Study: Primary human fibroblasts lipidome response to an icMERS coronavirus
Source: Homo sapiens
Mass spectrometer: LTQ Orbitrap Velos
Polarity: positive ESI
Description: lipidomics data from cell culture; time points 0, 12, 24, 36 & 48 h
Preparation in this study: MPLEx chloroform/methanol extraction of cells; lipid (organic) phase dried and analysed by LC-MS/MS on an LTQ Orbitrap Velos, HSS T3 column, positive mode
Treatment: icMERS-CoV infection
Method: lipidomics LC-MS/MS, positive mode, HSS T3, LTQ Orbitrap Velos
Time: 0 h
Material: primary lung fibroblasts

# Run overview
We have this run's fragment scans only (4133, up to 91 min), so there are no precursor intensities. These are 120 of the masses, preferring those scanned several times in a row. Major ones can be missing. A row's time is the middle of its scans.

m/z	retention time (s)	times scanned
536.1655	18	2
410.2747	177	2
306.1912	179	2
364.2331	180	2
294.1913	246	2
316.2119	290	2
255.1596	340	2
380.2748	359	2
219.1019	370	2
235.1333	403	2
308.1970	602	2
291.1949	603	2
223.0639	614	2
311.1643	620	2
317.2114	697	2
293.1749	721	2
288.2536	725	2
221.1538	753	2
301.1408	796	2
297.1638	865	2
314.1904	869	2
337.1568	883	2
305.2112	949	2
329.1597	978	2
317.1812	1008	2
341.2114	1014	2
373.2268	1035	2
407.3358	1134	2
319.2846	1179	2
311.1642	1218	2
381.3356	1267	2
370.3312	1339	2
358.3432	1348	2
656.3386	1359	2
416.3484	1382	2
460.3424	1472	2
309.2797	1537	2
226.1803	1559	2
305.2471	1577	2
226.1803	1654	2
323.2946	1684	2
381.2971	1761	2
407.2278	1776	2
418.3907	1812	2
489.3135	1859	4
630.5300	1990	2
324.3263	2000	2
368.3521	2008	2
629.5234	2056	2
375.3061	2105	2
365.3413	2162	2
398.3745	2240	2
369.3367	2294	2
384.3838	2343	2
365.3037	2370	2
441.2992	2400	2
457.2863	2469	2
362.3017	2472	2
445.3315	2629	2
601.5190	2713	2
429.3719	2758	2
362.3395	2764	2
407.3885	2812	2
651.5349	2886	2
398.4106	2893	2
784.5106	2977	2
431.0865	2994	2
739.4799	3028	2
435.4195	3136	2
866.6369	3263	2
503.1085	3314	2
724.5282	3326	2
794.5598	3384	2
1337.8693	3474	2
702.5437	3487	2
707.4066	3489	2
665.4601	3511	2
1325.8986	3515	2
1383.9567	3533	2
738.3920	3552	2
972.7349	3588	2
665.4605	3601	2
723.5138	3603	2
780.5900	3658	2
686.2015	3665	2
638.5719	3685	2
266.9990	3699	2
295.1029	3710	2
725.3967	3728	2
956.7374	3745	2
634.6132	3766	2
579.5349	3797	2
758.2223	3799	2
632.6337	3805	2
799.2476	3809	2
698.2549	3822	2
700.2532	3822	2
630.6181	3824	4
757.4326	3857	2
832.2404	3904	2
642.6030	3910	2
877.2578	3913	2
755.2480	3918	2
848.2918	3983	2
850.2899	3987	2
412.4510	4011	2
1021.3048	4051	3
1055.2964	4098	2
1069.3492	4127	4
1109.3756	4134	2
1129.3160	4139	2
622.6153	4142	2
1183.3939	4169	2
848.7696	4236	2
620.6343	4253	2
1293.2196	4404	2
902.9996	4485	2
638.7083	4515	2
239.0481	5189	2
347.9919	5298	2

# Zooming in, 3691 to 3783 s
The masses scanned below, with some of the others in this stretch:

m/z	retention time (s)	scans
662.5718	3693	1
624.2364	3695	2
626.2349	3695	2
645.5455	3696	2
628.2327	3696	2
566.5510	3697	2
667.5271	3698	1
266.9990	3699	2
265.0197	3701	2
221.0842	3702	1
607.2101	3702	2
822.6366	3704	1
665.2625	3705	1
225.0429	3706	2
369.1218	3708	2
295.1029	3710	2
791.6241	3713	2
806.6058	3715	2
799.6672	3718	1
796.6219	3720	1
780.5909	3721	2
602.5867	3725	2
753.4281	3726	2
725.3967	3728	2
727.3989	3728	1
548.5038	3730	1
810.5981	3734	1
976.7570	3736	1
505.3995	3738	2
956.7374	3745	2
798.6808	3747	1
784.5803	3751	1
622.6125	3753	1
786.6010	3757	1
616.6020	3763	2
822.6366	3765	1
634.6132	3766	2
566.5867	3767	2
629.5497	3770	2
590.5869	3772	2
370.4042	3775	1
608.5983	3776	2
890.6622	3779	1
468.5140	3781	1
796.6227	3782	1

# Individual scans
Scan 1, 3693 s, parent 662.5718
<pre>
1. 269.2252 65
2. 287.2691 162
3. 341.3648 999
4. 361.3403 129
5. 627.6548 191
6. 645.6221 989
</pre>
The ion is C41H76NO5+. This scan alone may not settle the call. Much of the strong signal is not assigned to this ion.

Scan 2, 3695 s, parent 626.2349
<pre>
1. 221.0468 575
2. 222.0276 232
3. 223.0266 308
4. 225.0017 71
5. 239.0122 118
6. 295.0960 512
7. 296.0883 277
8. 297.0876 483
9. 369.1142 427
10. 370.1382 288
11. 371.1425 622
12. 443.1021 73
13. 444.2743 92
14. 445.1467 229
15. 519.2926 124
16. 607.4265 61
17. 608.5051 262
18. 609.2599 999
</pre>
Reads as siloxane background ion. This scan alone may not settle the call.

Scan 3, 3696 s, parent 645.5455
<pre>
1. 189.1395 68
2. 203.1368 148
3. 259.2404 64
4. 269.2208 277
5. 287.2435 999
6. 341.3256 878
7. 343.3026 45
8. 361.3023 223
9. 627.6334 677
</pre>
Tentative composition C41H73O5+. This scan alone may not settle the call. Much of the strong signal is not assigned to this ion.

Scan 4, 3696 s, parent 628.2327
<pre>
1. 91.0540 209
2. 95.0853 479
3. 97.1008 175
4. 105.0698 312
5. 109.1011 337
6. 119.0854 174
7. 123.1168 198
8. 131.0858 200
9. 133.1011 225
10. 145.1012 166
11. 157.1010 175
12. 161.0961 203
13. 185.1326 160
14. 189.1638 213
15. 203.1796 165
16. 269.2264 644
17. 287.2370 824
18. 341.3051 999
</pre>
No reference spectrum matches. No confident formula. Small ions: 157.1010 C12H13+, 145.1012 C11H13+, 133.1011 C10H13+, 131.0858 C10H11+, 123.1168 C9H15+, 119.0854 C9H11+, 109.1011 C8H13+, 105.0698 C8H9+, 97.1008 C7H13+, 95.0853 C7H11+, 91.0540 C7H7+. Commonly read as 91.0540 (benzyl or tropylium), though other structures fit.

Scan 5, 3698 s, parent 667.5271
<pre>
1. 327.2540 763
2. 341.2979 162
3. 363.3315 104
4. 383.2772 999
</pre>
Tentative composition C41H72NaO5+.
Fragment ions: m/z 327.2540 C19H35O4+

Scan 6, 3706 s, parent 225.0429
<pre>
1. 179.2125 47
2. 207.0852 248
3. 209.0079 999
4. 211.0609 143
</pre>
Reads as siloxane background ion. This scan alone may not settle the call.

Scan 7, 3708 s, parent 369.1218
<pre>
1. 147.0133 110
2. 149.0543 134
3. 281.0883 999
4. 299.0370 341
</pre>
Reads as siloxane background ion. This scan alone may not settle the call.

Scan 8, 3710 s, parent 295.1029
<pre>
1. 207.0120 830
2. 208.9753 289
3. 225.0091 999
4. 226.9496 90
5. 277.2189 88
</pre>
Reads as siloxane background ion. This scan alone may not settle the call.

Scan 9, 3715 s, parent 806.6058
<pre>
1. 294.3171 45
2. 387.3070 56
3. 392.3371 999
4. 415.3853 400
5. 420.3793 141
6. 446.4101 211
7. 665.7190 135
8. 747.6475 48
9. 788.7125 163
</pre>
The ion is C47H85NO7P+. This scan alone may not settle the call.

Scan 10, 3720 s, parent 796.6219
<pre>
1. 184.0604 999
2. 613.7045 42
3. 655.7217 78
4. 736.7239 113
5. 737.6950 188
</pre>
Likely formula C46H88NO8P ([M+H-H2O]+, ion C46H87NO7P+).
Fragment ions: m/z 184.0604 C8H10NO4+

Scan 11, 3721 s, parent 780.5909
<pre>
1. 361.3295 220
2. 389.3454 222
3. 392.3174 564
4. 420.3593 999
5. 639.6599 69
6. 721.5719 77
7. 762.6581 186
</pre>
The ion is C45H83NO7P+. Likely class: Glycerophospholipids. This scan alone may not settle the call.
Fragment ions: m/z 361.3295 C21H45O4+ | m/z 392.3174 C24H42NO3+ | m/z 420.3593 C23H51NO3P+

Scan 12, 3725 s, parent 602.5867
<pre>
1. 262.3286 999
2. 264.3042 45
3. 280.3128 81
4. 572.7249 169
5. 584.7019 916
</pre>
The ion is C40H76NO2+. This scan alone may not settle the call. Much of the strong signal is not assigned to this ion.

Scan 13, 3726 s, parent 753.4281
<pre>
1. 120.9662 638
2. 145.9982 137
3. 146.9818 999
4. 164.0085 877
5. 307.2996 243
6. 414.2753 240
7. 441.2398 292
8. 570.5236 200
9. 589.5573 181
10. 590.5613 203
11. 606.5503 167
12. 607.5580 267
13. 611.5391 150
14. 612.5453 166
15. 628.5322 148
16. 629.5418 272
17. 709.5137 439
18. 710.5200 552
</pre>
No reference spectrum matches. No confident formula.

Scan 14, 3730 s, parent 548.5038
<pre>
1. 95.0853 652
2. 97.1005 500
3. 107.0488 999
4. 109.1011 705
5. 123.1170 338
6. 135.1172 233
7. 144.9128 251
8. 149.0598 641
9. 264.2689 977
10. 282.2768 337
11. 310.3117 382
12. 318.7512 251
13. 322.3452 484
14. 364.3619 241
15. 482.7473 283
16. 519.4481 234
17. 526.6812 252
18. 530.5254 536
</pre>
Likely the lipid Cer 35:3;O2 (C35H65NO3, [M+H]+).
Fragment ions: m/z 95.0853 C7H11+ | m/z 97.1005 C7H13+ | m/z 107.0488 C7H7O+ | m/z 109.1011 C8H13+ | m/z 123.1170 C9H15+ | m/z 135.1172 C10H15+ | m/z 149.0598 C9H9O2+ | m/z 264.2689 C18H34N+ | m/z 310.3117 C20H40NO+ | m/z 322.3452 C22H44N+

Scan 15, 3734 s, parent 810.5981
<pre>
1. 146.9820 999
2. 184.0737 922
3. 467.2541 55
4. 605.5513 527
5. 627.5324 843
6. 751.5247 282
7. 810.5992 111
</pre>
The ion is C44H86NNaO8P+. This scan alone may not settle the call.
Fragment ions: m/z 146.9820 C2H5NaO4P+ | m/z 467.2541 C23H41NaO6P+ | m/z 605.5513 C39H73O4+ | m/z 751.5247 C41H77NaO8P+ loss of C3H9N | m/z 810.5992 precursor

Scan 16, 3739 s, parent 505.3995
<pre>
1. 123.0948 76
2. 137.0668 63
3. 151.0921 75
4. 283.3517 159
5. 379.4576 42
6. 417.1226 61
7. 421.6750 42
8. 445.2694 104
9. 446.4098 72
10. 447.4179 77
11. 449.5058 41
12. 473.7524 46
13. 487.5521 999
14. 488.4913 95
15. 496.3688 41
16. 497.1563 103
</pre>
Tentative composition C30H53N2O4+. This scan alone may not settle the call. Much of the strong signal is not assigned to this ion.

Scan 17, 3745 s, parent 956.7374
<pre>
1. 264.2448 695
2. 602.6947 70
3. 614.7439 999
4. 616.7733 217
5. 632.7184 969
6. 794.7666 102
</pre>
The ion is C54H102NO12+. Likely class: Sphingolipids. This scan alone may not settle the call.

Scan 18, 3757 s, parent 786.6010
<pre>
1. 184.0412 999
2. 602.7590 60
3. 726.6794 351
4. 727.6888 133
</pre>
Tentative composition C44H85NO8P+. Much of the strong signal is not assigned to this ion.

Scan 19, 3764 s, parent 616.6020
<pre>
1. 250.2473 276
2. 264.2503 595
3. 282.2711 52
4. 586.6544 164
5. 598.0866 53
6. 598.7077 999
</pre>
The ion is C41H78NO2+. This scan alone may not settle the call. Much of the strong signal is not assigned to this ion.

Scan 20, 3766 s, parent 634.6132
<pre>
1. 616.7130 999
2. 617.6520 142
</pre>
Reads as inorganic or metal-containing ion.

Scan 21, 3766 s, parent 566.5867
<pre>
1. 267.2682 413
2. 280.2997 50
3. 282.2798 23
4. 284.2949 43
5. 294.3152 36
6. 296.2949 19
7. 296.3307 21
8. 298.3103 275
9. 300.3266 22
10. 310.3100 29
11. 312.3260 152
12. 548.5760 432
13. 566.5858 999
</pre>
Likely formula C37H75NO2 ([M+H]+, ion C37H76NO2+).
Fragment ions: m/z 267.2682 C18H35O+ | m/z 280.2997 C19H38N+ | m/z 282.2798 C18H36NO+ | m/z 284.2949 C18H38NO+ | m/z 294.3152 C20H40N+ | m/z 296.2949 C19H38NO+ | m/z 296.3307 C20H42N+ | m/z 298.3103 C19H40NO+ | m/z 300.3266 C19H42NO+ | m/z 310.3100 C20H40NO+ | m/z 312.3260 C20H42NO+ | m/z 548.5760 C37H74NO+ loss of H2O | m/z 566.5858 precursor

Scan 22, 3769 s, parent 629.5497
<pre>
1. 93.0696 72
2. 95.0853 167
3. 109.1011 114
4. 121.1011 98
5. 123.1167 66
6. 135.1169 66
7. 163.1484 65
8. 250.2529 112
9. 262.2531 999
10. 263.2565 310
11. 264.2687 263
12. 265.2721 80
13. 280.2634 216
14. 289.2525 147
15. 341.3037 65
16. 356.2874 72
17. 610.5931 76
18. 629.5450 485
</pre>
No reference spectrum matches. No confident formula. Small ions: 163.1484 C12H19+, 135.1169 C10H15+, 123.1167 C9H15+, 121.1011 C9H13+, 109.1011 C8H13+, 95.0853 C7H11+, 93.0696 C7H9+.

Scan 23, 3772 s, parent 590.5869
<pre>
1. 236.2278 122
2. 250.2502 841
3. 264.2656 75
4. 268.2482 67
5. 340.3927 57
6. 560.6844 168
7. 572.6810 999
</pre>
Tentative composition C39H76NO2+. Much of the strong signal is not assigned to this ion.

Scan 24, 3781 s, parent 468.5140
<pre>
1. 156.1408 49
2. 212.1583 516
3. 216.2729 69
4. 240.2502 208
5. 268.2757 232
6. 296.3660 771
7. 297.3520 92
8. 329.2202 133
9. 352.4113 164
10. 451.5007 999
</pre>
Tentative composition C31H66NO+. This scan alone may not settle the call. Much of the strong signal is not assigned to this ion.

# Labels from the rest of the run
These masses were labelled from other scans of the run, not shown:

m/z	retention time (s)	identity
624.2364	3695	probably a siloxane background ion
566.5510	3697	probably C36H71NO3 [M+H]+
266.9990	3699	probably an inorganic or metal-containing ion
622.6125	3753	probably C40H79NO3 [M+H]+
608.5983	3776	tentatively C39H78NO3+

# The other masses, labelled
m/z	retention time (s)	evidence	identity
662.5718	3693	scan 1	probably C41H76NO5+ (the spectrum may be mixed)
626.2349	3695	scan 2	probably a siloxane background ion
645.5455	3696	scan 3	tentatively C41H73O5+ (the spectrum may be mixed)
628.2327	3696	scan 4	unlabelled
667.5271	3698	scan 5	tentatively C41H72NaO5+
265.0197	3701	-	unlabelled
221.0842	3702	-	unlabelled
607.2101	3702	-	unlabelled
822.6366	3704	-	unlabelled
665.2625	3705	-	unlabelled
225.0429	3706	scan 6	probably a siloxane background ion
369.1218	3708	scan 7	probably a siloxane background ion
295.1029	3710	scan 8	probably a siloxane background ion
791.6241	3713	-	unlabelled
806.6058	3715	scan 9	probably C47H85NO7P+
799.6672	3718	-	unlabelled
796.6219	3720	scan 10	probably C46H88NO8P [M+H-H2O]+
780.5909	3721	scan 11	probably C45H83NO7P+
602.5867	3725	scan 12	probably C40H76NO2+ (the spectrum may be mixed)
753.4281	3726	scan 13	unlabelled
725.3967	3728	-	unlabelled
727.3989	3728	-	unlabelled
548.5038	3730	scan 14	likely Cer 35:3;O2, C35H65NO3 [M+H]+
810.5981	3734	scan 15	probably C44H86NNaO8P+
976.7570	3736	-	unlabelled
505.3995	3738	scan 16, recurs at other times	tentatively C30H53N2O4+ (the spectrum may be mixed) (perhaps background, or a peak's tail)
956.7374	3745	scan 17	probably C54H102NO12+
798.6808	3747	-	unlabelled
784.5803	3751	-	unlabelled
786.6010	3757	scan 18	tentatively C44H85NO8P+ (the spectrum may be mixed)
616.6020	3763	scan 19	probably C41H78NO2+ (the spectrum may be mixed)
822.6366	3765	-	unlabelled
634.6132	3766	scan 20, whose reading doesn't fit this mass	unlabelled
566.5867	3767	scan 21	probably C37H75NO2 [M+H]+
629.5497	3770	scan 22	unlabelled
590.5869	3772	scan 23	tentatively C39H76NO2+ (the spectrum may be mixed)
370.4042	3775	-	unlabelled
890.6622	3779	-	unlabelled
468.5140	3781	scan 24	tentatively C31H66NO+ (the spectrum may be mixed)
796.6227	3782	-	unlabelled